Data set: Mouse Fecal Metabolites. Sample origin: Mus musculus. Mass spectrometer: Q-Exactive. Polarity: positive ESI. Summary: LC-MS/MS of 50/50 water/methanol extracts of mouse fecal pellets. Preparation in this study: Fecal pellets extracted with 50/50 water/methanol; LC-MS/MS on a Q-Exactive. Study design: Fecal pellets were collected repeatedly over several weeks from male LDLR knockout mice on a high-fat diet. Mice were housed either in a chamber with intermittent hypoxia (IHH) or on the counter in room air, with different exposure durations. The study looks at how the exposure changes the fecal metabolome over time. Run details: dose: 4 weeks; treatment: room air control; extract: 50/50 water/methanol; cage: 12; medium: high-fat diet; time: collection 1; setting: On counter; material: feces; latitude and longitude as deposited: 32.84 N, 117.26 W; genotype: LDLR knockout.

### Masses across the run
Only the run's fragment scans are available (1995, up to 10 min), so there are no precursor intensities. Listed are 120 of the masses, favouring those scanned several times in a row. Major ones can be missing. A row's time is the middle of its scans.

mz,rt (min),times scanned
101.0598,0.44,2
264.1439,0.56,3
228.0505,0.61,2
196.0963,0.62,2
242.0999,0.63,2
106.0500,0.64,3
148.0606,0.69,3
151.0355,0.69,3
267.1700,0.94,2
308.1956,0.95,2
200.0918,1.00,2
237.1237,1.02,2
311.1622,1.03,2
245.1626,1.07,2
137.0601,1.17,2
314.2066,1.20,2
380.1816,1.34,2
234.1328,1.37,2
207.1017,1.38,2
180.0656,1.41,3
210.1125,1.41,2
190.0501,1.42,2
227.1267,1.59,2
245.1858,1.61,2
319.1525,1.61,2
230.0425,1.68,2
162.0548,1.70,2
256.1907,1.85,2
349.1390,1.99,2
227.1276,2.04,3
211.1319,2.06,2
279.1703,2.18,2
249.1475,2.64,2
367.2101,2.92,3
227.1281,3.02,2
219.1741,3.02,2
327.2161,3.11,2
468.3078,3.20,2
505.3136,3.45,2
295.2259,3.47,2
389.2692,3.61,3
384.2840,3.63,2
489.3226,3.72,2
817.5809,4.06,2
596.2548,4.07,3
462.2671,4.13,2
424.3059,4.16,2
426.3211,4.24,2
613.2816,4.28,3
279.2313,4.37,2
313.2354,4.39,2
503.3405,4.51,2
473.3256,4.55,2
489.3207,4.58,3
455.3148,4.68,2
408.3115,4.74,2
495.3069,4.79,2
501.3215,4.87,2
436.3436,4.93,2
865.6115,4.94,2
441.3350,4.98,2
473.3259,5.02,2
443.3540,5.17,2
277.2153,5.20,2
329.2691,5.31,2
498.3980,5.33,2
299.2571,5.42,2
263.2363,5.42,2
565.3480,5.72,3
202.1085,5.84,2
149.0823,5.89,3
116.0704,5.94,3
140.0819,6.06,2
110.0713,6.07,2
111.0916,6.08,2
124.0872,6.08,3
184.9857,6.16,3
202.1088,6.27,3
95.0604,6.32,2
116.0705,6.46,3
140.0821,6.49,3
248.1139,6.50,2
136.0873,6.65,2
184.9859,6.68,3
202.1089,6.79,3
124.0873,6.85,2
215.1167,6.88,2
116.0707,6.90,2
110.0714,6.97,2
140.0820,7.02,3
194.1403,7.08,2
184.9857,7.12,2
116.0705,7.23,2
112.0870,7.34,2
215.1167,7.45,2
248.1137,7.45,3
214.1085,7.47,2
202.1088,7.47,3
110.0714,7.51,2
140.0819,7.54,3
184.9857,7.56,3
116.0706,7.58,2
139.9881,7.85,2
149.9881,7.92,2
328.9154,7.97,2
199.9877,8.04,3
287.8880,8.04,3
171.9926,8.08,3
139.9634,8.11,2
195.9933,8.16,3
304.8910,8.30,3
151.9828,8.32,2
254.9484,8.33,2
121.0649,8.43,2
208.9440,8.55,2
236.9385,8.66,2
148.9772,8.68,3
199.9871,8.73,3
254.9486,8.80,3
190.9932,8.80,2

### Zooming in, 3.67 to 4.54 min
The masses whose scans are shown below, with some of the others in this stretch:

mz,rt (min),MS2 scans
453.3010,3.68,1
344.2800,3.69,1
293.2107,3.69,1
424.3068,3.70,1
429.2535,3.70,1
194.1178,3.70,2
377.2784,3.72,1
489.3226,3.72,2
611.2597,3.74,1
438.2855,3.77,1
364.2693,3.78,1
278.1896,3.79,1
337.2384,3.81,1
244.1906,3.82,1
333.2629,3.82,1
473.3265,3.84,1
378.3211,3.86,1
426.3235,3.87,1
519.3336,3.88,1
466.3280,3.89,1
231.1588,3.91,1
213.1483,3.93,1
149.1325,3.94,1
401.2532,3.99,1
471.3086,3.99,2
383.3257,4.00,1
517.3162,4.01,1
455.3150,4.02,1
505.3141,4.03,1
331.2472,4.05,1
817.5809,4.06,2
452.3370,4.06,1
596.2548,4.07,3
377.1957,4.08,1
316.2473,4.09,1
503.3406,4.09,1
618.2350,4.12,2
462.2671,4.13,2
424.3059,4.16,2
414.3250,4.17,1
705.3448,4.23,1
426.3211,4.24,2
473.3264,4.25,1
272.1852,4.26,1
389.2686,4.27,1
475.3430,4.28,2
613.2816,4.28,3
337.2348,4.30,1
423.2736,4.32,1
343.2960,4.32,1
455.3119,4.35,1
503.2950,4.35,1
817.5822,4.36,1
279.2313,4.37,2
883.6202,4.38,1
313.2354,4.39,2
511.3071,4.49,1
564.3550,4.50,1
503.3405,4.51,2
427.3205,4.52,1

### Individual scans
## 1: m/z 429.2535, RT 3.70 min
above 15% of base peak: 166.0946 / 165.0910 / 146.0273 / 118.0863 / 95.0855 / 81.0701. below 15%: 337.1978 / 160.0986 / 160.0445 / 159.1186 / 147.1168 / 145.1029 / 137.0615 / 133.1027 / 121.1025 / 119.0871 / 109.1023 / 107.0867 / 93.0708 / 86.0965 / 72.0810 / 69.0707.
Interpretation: By mass alone: 147.1168 C11H15+, 121.1025 C9H13+, 118.0863 C5H12NO2+, 109.1023 C8H13+, 107.0867 C8H11+, 95.0855 C7H11+, 93.0708 C7H9+, 86.0965 C5H12N+, 81.0701 C6H9+, 72.0810 C4H10N+, 69.0707 C5H9+.

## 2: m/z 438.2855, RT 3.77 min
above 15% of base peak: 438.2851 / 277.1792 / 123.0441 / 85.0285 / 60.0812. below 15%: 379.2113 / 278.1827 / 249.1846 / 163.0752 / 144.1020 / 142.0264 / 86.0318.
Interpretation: Level 3: CAR 17:4;O2 | C24H39NO6 | [M+H]+.
Peak formulas, by exact mass: 438.2851 = precursor | 379.2113 = C21H31O6+ | 277.1792 = C17H25O3+ | 249.1846 = C16H25O2+ | 163.0752 = C10H11O2+ | 144.1020 = C7H14NO2+ | 123.0441 = C7H7O2+ | 85.0285 = C4H5O2+ | 60.0812 = C3H10N+

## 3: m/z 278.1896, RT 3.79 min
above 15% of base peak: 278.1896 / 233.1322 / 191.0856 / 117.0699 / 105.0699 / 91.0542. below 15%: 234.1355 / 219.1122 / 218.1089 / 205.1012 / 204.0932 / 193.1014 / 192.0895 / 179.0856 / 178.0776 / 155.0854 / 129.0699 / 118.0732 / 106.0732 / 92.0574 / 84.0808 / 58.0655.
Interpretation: C20H23N, seen as [M+H]+. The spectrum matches Amitriptyline, CN(C)CCC=C1c2ccccc2CCc2ccccc21 (MSI level 2). Regioisomers cannot be ruled out by MS2. Compound class: Benzenoids / Dibenzocycloheptenes.
Peak formulas, by exact mass: 278.1896 = precursor | 233.1322 = C18H17+ | 205.1012 = C16H13+ | 193.1014 = C15H13+ | 191.0856 = C15H11+ | 179.0856 = C14H11+ | 155.0854 = C12H11+ | 129.0699 = C10H9+ | 117.0699 = C9H9+ | 105.0699 = C8H9+ | 91.0542 = C7H7+ benzyl/tropylium | 84.0808 = C5H10N+ | 58.0655 = C3H8N+ dimethyliminium

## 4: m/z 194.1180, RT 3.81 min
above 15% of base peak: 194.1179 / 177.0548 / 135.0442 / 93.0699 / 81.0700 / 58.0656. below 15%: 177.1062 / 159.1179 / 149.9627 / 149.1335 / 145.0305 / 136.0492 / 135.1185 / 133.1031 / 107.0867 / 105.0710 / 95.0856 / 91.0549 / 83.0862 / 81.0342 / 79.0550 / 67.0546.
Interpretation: Composition C11H16NO2+; not identified further.
Peak formulas, by exact mass: 194.1179 = precursor | 135.0442 = C8H7O2+ | 107.0867 = C8H11+ | 105.0710 = C8H9+ | 95.0856 = C7H11+ | 93.0699 = C7H9+ | 91.0549 = C7H7+ | 83.0862 = C6H11+ | 81.0700 = C6H9+ | 81.0342 = C5H5O+ | 79.0550 = C6H7+ | 67.0546 = C5H7+ | 58.0656 = C3H8N+

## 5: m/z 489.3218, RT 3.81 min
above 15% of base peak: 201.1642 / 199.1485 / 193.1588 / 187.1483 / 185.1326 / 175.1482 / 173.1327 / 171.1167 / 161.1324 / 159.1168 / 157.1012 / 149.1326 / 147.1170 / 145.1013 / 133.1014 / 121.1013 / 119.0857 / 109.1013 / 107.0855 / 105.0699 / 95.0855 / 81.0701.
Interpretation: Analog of Bridgesigenin A (CC1(CO)CC2C3=CCC4C5(C)CCC(O)C(C)(C)C5CCC4(C)C3(C)C3CC2(CC1O)C(=O)O3); mass difference +1.9793, +O -CH2. Ion C29H45O6+, neutral C29H44O6. Treat the relationship as a lead only.
Peak formulas, by exact mass: 201.1642 = C15H21+ | 199.1485 = C15H19+ | 193.1588 = C13H21O+ | 187.1483 = C14H19+ | 185.1326 = C14H17+ | 175.1482 = C13H19+ | 173.1327 = C13H17+ | 171.1167 = C13H15+ | 161.1324 = C12H17+ | 159.1168 = C12H15+ | 157.1012 = C12H13+ | 149.1326 = C11H17+ | 147.1170 = C11H15+ | 145.1013 = C11H13+ | 133.1014 = C10H13+ | 121.1013 = C9H13+ | 119.0857 = C9H11+ | 109.1013 = C8H13+ | 107.0855 = C8H11+ | 105.0699 = C8H9+

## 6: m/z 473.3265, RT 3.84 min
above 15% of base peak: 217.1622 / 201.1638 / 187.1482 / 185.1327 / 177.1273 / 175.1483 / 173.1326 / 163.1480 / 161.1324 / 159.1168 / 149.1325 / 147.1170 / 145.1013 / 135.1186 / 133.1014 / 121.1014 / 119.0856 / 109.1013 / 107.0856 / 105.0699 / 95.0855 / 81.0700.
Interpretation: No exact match. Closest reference: ilexgeninA, CC1CCC2(C(=O)O)CCC3(C)C(=CCC4C5(C)CCC(O)C(C)(C(=O)O)C5CCC43C)C2C1(C)O ([M+H]+ 503.3367), shifted by -30.0106 (-CH2O). So [M+H]+ of C29H44O5. The scaffold is a hypothesis.
Peak formulas, by exact mass: 201.1638 = C15H21+ | 187.1482 = C14H19+ | 185.1327 = C14H17+ | 175.1483 = C13H19+ | 173.1326 = C13H17+ | 163.1480 = C12H19+ | 161.1324 = C12H17+ | 159.1168 = C12H15+ | 149.1325 = C11H17+ | 147.1170 = C11H15+ | 145.1013 = C11H13+ | 133.1014 = C10H13+ | 121.1014 = C9H13+ | 119.0856 = C9H11+ | 109.1013 = C8H13+ | 107.0856 = C8H11+ | 105.0699 = C8H9+ | 95.0855 = C7H11+ | 81.0700 = C6H9+

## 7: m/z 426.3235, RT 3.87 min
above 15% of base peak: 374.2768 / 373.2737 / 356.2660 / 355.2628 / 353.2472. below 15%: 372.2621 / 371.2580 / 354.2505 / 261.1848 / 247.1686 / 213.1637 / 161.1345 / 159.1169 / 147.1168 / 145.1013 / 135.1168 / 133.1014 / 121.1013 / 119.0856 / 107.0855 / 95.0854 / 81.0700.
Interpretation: cholic acid, CC(CCC(=O)O)C1CCC2C3C(O)CC4CC(O)CCC4(C)C3CC(O)C12C or a close isomer (C24H40O5, [M+NH4]+). Class: Steroids and steroid derivatives.
Possible structures for C24H40O5 [M+NH4]+ (probability): cholic acid, CC(CCC(=O)O)C1CCC2C3C(O)CC4CC(O)CCC4(C)C3CC(O)C12C (0.44) | Muricholic acid, CC(CCC(=O)O)C1CCC2C3C(O)C(O)C4CC(O)CCC4(C)C3CCC12C (0.10) | CC(CCC(=O)O)C1C(O)CC2C3C(O)CC4CCCCC4(C)C3CC(O)C21C (0.07) | CC(CCC(=O)O)C1CC(O)C2C3CCC4CC(O)CCC4(C)C3C(O)CC12C (0.05) | 1,3,12-Trihydroxycholan-24-oic acid, CC(CCC(=O)O)C1CCC2C3CCC4CC(O)CC(O)C4(C)C3CC(O)C12C (0.04) | not listed (0.30)
Peak formulas, by exact mass: 373.2737 = C24H37O3+ | 355.2628 = C24H35O2+ | 213.1637 = C16H21+ | 159.1169 = C12H15+ | 147.1168 = C11H15+ | 145.1013 = C11H13+ | 135.1168 = C10H15+ | 133.1014 = C10H13+ | 121.1013 = C9H13+ | 119.0856 = C9H11+ | 107.0855 = C8H11+ | 95.0854 = C7H11+ | 81.0700 = C6H9+

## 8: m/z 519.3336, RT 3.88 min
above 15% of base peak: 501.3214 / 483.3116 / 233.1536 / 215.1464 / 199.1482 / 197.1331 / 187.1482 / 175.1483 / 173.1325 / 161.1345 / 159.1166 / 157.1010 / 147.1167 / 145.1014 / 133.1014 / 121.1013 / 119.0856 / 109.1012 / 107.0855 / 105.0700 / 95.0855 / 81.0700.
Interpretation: Best ion formula, uncertain: C30H47O7+.
Peak formulas, by exact mass: 501.3214 = C30H45O6+ | 483.3116 = C30H43O5+ | 233.1536 = C15H21O2+ | 199.1482 = C15H19+ | 197.1331 = C15H17+ | 187.1482 = C14H19+ | 175.1483 = C13H19+ | 173.1325 = C13H17+ | 159.1166 = C12H15+ | 157.1010 = C12H13+ | 147.1167 = C11H15+ | 145.1014 = C11H13+ | 133.1014 = C10H13+ | 121.1013 = C9H13+ | 119.0856 = C9H11+ | 109.1012 = C8H13+ | 107.0855 = C8H11+ | 105.0700 = C8H9+ | 95.0855 = C7H11+ | 81.0700 = C6H9+

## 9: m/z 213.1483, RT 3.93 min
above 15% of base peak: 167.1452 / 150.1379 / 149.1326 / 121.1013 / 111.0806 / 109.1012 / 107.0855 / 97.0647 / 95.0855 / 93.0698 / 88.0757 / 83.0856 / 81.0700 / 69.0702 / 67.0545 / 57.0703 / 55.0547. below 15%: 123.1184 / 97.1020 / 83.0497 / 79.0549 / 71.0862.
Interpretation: Neutral formula C12H22O4 ([M+H-H2O]+); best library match Dodecanedioic acid, SMILES C(CCCCCCCCC(=O)O)CC(=O)O. In shorthand, FA 12:1;O2. Chain isomers are possible.
Peak formulas, by exact mass: 149.1326 = C11H17+ | 121.1013 = C9H13+ | 111.0806 = C7H11O+ | 109.1012 = C8H13+ | 107.0855 = C8H11+ | 97.1020 = C7H13+ | 97.0647 = C6H9O+ | 95.0855 = C7H11+ | 93.0698 = C7H9+ | 83.0856 = C6H11+ | 83.0497 = C5H7O+ | 81.0700 = C6H9+ | 79.0549 = C6H7+ | 71.0862 = C5H11+ | 69.0702 = C5H9+ | 67.0545 = C5H7+ | 57.0703 = C4H9+ | 55.0547 = C4H7+

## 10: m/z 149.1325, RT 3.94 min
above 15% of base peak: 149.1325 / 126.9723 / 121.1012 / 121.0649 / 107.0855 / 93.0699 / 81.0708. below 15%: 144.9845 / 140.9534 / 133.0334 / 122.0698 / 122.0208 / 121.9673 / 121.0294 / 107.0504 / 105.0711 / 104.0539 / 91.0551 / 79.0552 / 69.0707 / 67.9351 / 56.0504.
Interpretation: Composition C11H17+; not identified further. This scan alone may not settle the call.

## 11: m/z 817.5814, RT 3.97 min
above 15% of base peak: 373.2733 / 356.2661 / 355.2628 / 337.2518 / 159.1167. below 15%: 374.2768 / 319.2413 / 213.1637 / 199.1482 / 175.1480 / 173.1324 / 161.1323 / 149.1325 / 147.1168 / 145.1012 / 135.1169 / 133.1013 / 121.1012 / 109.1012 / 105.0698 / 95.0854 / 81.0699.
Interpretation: Composition C48H81O10+; not identified further. Class: Steroids and steroid derivatives.
Peak formulas, by exact mass: 373.2733 = C24H37O3+ | 355.2628 = C24H35O2+ | 337.2518 = C24H33O+ | 319.2413 = C24H31+ | 213.1637 = C16H21+ | 199.1482 = C15H19+ | 175.1480 = C13H19+ | 173.1324 = C13H17+ | 161.1323 = C12H17+ | 159.1167 = C12H15+ | 149.1325 = C11H17+ | 147.1168 = C11H15+ | 145.1012 = C11H13+ | 135.1169 = C10H15+ | 133.1013 = C10H13+ | 121.1012 = C9H13+ | 109.1012 = C8H13+ | 105.0698 = C8H9+ | 95.0854 = C7H11+ | 81.0699 = C6H9+

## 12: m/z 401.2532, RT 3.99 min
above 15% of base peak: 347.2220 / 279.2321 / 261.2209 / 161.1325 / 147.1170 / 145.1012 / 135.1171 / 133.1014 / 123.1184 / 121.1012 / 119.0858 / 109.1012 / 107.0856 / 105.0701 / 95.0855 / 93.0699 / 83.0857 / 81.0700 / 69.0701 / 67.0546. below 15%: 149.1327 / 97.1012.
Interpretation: C21H37O7+; most likely C21H36O7 as [M+H]+. No structure assigned.
Peak formulas, by exact mass: 347.2220 = C21H31O4+ | 279.2321 = C18H31O2+ | 261.2209 = C18H29O+ | 161.1325 = C12H17+ | 149.1327 = C11H17+ | 147.1170 = C11H15+ | 145.1012 = C11H13+ | 135.1171 = C10H15+ | 133.1014 = C10H13+ | 121.1012 = C9H13+ | 119.0858 = C9H11+ | 109.1012 = C8H13+ | 107.0856 = C8H11+ | 105.0701 = C8H9+ | 97.1012 = C7H13+ | 95.0855 = C7H11+ | 93.0699 = C7H9+ | 83.0857 = C6H11+ | 81.0700 = C6H9+ | 69.0701 = C5H9+ | 67.0546 = C5H7+

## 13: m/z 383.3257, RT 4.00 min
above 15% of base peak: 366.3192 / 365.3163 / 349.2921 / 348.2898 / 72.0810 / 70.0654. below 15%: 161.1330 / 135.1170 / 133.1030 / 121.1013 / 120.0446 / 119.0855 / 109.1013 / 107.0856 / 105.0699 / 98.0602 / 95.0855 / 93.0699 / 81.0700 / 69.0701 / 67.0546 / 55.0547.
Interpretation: C22H43N2O3+; most likely C22H42N2O3 as [M+H]+. No structure assigned.
Peak formulas, by exact mass: 365.3163 = C22H41N2O2+ | 348.2898 = C22H38NO2+ | 161.1330 = C12H17+ | 135.1170 = C10H15+ | 121.1013 = C9H13+ | 120.0446 = C7H6NO+ | 119.0855 = C9H11+ | 109.1013 = C8H13+ | 107.0856 = C8H11+ | 105.0699 = C8H9+ | 98.0602 = C5H8NO+ | 95.0855 = C7H11+ | 93.0699 = C7H9+ | 81.0700 = C6H9+ | 72.0810 = C4H10N+ | 70.0654 = C4H8N+ | 69.0701 = C5H9+ | 67.0546 = C5H7+ | 55.0547 = C4H7+

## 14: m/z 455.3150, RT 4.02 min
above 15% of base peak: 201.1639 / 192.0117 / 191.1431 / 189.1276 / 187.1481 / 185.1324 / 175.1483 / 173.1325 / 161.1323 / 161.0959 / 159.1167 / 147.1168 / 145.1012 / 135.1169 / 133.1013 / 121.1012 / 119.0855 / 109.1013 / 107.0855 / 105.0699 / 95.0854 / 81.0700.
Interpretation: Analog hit: Asiatic Acid | CC1CCC2(C(=O)O)CCC3(C)C(=CCC4C5(C)CC(O)C(O)C(C)(CO)C5CCC43C)C2C1C | [M+H-H2O]+ | delta -16.0313 | -CH4. That gives C29H43O4+. The scaffold is a hypothesis.
Peak formulas, by exact mass: 201.1639 = C15H21+ | 191.1431 = C13H19O+ | 189.1276 = C13H17O+ | 187.1481 = C14H19+ | 185.1324 = C14H17+ | 175.1483 = C13H19+ | 173.1325 = C13H17+ | 161.1323 = C12H17+ | 159.1167 = C12H15+ | 147.1168 = C11H15+ | 145.1012 = C11H13+ | 135.1169 = C10H15+ | 133.1013 = C10H13+ | 121.1012 = C9H13+ | 119.0855 = C9H11+ | 109.1013 = C8H13+ | 107.0855 = C8H11+ | 105.0699 = C8H9+ | 95.0854 = C7H11+ | 81.0700 = C6H9+

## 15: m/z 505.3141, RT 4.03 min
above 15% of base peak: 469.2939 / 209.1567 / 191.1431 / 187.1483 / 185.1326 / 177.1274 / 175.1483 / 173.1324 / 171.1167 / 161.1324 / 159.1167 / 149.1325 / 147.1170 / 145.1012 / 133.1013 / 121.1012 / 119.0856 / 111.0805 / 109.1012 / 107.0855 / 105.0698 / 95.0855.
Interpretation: C29H45O7+; most likely C29H44O7 as [M+H]+. No structure assigned.
Peak formulas, by exact mass: 469.2939 = C29H41O5+ | 191.1431 = C13H19O+ | 187.1483 = C14H19+ | 185.1326 = C14H17+ | 177.1274 = C12H17O+ | 175.1483 = C13H19+ | 173.1324 = C13H17+ | 171.1167 = C13H15+ | 161.1324 = C12H17+ | 159.1167 = C12H15+ | 149.1325 = C11H17+ | 147.1170 = C11H15+ | 145.1012 = C11H13+ | 133.1013 = C10H13+ | 121.1012 = C9H13+ | 119.0856 = C9H11+ | 111.0805 = C7H11O+ | 109.1012 = C8H13+ | 107.0855 = C8H11+ | 105.0698 = C8H9+ | 95.0855 = C7H11+

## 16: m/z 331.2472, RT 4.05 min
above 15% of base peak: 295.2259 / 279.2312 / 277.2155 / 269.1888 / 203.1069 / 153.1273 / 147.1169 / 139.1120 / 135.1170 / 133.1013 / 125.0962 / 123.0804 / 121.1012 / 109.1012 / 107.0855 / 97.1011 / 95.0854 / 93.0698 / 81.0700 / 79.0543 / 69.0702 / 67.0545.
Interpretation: C18H35O5+; most likely C18H34O5 as [M+H]+. No structure assigned.
Peak formulas, by exact mass: 295.2259 = C18H31O3+ | 277.2155 = C18H29O2+ | 153.1273 = C10H17O+ | 147.1169 = C11H15+ | 139.1120 = C9H15O+ | 135.1170 = C10H15+ | 133.1013 = C10H13+ | 125.0962 = C8H13O+ | 123.0804 = C8H11O+ | 121.1012 = C9H13+ | 109.1012 = C8H13+ | 107.0855 = C8H11+ | 97.1011 = C7H13+ | 95.0854 = C7H11+ | 93.0698 = C7H9+ | 81.0700 = C6H9+ | 79.0543 = C6H7+ | 69.0702 = C5H9+ | 67.0545 = C5H7+

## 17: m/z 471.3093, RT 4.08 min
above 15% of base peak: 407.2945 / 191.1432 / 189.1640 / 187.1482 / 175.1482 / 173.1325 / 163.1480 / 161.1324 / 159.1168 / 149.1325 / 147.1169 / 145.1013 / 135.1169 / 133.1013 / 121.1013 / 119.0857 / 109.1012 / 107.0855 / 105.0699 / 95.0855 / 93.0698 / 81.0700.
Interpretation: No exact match. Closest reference: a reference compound, CC1(C(=O)O)CCC2(C)CCC3(C)C(=C2C1)CC(=O)C1C2(C)CCC(=O)C(C)(C)C2CCC13C ([M+H]+ 469.3312), shifted by +1.9793 (+O -CH2). Likely C29H42O5, observed as [M+H]+. The link is tentative.
Peak formulas, by exact mass: 191.1432 = C13H19O+ | 189.1640 = C14H21+ | 187.1482 = C14H19+ | 175.1482 = C13H19+ | 173.1325 = C13H17+ | 163.1480 = C12H19+ | 161.1324 = C12H17+ | 159.1168 = C12H15+ | 149.1325 = C11H17+ | 147.1169 = C11H15+ | 145.1013 = C11H13+ | 135.1169 = C10H15+ | 133.1013 = C10H13+ | 121.1013 = C9H13+ | 119.0857 = C9H11+ | 109.1012 = C8H13+ | 107.0855 = C8H11+ | 105.0699 = C8H9+ | 95.0855 = C7H11+ | 93.0698 = C7H9+ | 81.0700 = C6H9+

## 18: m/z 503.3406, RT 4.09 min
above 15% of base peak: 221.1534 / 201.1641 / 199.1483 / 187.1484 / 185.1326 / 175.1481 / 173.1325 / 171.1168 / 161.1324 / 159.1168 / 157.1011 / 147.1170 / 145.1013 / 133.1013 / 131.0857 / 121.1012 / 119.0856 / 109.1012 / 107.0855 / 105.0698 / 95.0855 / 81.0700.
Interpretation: Tentative: ilexgeninA (C30H46O6, [M+H]+), CC1CCC2(C(=O)O)CCC3(C)C(=CCC4C5(C)CCC(O)C(C)(C(=O)O)C5CCC43C)C2C1(C)O, or a close isomer. Class: Lipids and lipid-like molecules / Prenol lipids.
Peak formulas, by exact mass: 221.1534 = C14H21O2+ | 201.1641 = C15H21+ | 199.1483 = C15H19+ | 187.1484 = C14H19+ | 185.1326 = C14H17+ | 175.1481 = C13H19+ | 173.1325 = C13H17+ | 171.1168 = C13H15+ | 161.1324 = C12H17+ | 159.1168 = C12H15+ | 157.1011 = C12H13+ | 147.1170 = C11H15+ | 145.1013 = C11H13+ | 133.1013 = C10H13+ | 131.0857 = C10H11+ | 121.1012 = C9H13+ | 119.0856 = C9H11+ | 109.1012 = C8H13+ | 107.0855 = C8H11+ | 105.0698 = C8H9+ | 95.0855 = C7H11+ | 81.0700 = C6H9+

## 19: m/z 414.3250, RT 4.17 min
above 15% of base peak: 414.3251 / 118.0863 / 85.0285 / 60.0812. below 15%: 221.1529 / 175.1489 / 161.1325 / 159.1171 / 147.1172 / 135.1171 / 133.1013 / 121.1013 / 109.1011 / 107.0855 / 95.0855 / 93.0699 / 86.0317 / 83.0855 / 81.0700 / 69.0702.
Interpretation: By mass alone: 135.1171 C10H15+, 121.1013 C9H13+, 118.0863 C5H12NO2+, 95.0855 C7H11+, 85.0285 C4H5O2+, 81.0700 C6H9+, 69.0702 C5H9+, 60.0812 C3H10N+.

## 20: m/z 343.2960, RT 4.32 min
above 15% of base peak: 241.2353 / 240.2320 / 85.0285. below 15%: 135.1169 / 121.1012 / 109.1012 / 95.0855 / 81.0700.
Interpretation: Formula C19H38N2O3, ion [M+H]+. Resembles Lauramidopropyl betaine (CCCCCCCCCCCC(=O)NCCC[N+](C)(C)CC(=O)[O-]) but not peak for peak; possibly an isomer. Branching and double-bond position are not determined by this spectrum.
Peak formulas, by exact mass: 240.2320 = C15H30NO+ | 109.1012 = C8H13+ | 95.0855 = C7H11+ | 81.0700 = C6H9+

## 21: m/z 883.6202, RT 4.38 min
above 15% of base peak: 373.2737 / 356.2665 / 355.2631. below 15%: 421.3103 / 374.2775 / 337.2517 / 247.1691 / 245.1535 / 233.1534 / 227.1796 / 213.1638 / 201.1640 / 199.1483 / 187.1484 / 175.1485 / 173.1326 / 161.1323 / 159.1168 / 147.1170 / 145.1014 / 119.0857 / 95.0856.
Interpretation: By mass alone: 173.1326 C13H17+, 161.1323 C12H17+, 159.1168 C12H15+, 147.1170 C11H15+, 145.1014 C11H13+, 119.0857 C9H11+, 95.0856 C7H11+.

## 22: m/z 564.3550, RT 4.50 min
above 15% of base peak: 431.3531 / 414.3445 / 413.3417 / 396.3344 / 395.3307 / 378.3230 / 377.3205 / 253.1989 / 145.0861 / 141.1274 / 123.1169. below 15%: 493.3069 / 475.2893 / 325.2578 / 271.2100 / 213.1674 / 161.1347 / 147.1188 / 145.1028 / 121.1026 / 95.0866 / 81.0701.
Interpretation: C28H54NO8S+; most likely C28H50O8S as [M+NH4]+. No structure assigned. Class: Steroids and steroid derivatives.
Possible structures for C28H50O8S [M+NH4]+ (probability): CC(CCC(C)(O)C(C)(C)OS(=O)(=O)O)C1CCC2C3C(O)CC4CC(O)CCC4(C)C3CC(O)C12C (in silico) (0.13) | not listed (0.87)
Peak formulas, by exact mass: 475.2893 = C28H43O4S+ | 431.3531 = C25H51O3S+ | 413.3417 = C25H49O2S+ | 325.2578 = C20H37OS+ | 271.2100 = C16H31OS+ | 253.1989 = C16H29S+ | 213.1674 = C13H25S+ | 161.1347 = C9H21S+ | 145.0861 = C7H13O3+ | 141.1274 = C9H17O+ | 123.1169 = C9H15+ | 95.0866 = C7H11+ | 81.0701 = C6H9+

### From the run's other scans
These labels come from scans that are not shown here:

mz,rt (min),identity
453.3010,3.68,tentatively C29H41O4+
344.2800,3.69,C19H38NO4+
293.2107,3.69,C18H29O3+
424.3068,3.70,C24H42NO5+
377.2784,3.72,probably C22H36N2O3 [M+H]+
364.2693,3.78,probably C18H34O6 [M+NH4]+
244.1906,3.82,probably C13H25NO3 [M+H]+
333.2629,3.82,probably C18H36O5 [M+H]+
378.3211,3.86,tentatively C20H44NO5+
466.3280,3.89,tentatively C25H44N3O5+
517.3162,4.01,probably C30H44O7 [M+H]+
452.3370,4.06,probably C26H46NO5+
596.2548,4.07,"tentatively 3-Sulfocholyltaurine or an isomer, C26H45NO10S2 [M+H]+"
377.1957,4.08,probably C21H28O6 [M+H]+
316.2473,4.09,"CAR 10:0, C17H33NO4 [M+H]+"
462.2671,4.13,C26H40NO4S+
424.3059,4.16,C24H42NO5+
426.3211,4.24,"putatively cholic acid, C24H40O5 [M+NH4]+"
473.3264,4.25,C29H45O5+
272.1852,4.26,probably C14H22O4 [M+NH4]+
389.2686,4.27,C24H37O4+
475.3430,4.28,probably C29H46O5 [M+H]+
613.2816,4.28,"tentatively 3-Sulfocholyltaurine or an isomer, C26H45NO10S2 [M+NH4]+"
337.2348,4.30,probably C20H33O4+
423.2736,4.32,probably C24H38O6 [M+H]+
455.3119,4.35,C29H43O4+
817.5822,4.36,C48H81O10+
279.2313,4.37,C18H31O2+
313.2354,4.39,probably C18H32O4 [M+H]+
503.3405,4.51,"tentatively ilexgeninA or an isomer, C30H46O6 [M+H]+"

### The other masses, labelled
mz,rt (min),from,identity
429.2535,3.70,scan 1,unassigned
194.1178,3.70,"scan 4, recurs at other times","C11H16NO2+ (perhaps background, or a peak's tail)"
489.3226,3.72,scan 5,C29H45O6+
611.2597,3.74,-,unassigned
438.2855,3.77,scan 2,"CAR 17:4;O2, C24H39NO6 [M+H]+"
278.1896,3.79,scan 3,"putatively Amitriptyline, C20H23N [M+H]+"
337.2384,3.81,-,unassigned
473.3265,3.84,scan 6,probably C29H44O5 [M+H]+
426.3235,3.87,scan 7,"cholic acid or an isomer, C24H40O5 [M+NH4]+"
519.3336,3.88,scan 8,tentatively C30H47O7+
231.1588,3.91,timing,probably [M+H]+ of the molecule that gives 213.1483 (putatively Dodecanedioic acid or an isomer)
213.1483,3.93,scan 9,"putatively Dodecanedioic acid or an isomer, C12H22O4 [M+H-H2O]+"
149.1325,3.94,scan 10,probably C11H17+
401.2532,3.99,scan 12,probably C21H36O7 [M+H]+
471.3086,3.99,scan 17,probably C29H42O5 [M+H]+
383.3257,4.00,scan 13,probably C22H42N2O3 [M+H]+
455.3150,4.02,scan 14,C29H43O4+
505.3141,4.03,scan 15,probably C29H44O7 [M+H]+
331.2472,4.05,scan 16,probably C18H34O5 [M+H]+
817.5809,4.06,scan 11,C48H81O10+
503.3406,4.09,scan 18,"tentatively ilexgeninA or an isomer, C30H46O6 [M+H]+"
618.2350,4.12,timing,probably [M+Na]+ of the molecule that gives 596.2548 (tentatively 3-Sulfocholyltaurine or an isomer)
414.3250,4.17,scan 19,unassigned
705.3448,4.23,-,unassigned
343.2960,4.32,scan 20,"tentatively Lauramidopropyl betaine or an isomer, C19H38N2O3 [M+H]+, usually a lab contaminant"
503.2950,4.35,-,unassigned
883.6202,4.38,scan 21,unassigned
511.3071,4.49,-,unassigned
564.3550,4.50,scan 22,probably C28H50O8S [M+NH4]+
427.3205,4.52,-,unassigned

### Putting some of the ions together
- At 3.93 min, 2 masses probably come from one molecule, putatively Dodecanedioic acid or an isomer (C12H22O4): 213.1483 [M+H-H2O]+ and 231.1588 [M+H]+.
- At 4.07 min, 2 masses probably come from one molecule, tentatively 3-Sulfocholyltaurine or an isomer (C26H45NO10S2): 596.2548 [M+H]+ and 618.2350 [M+Na]+.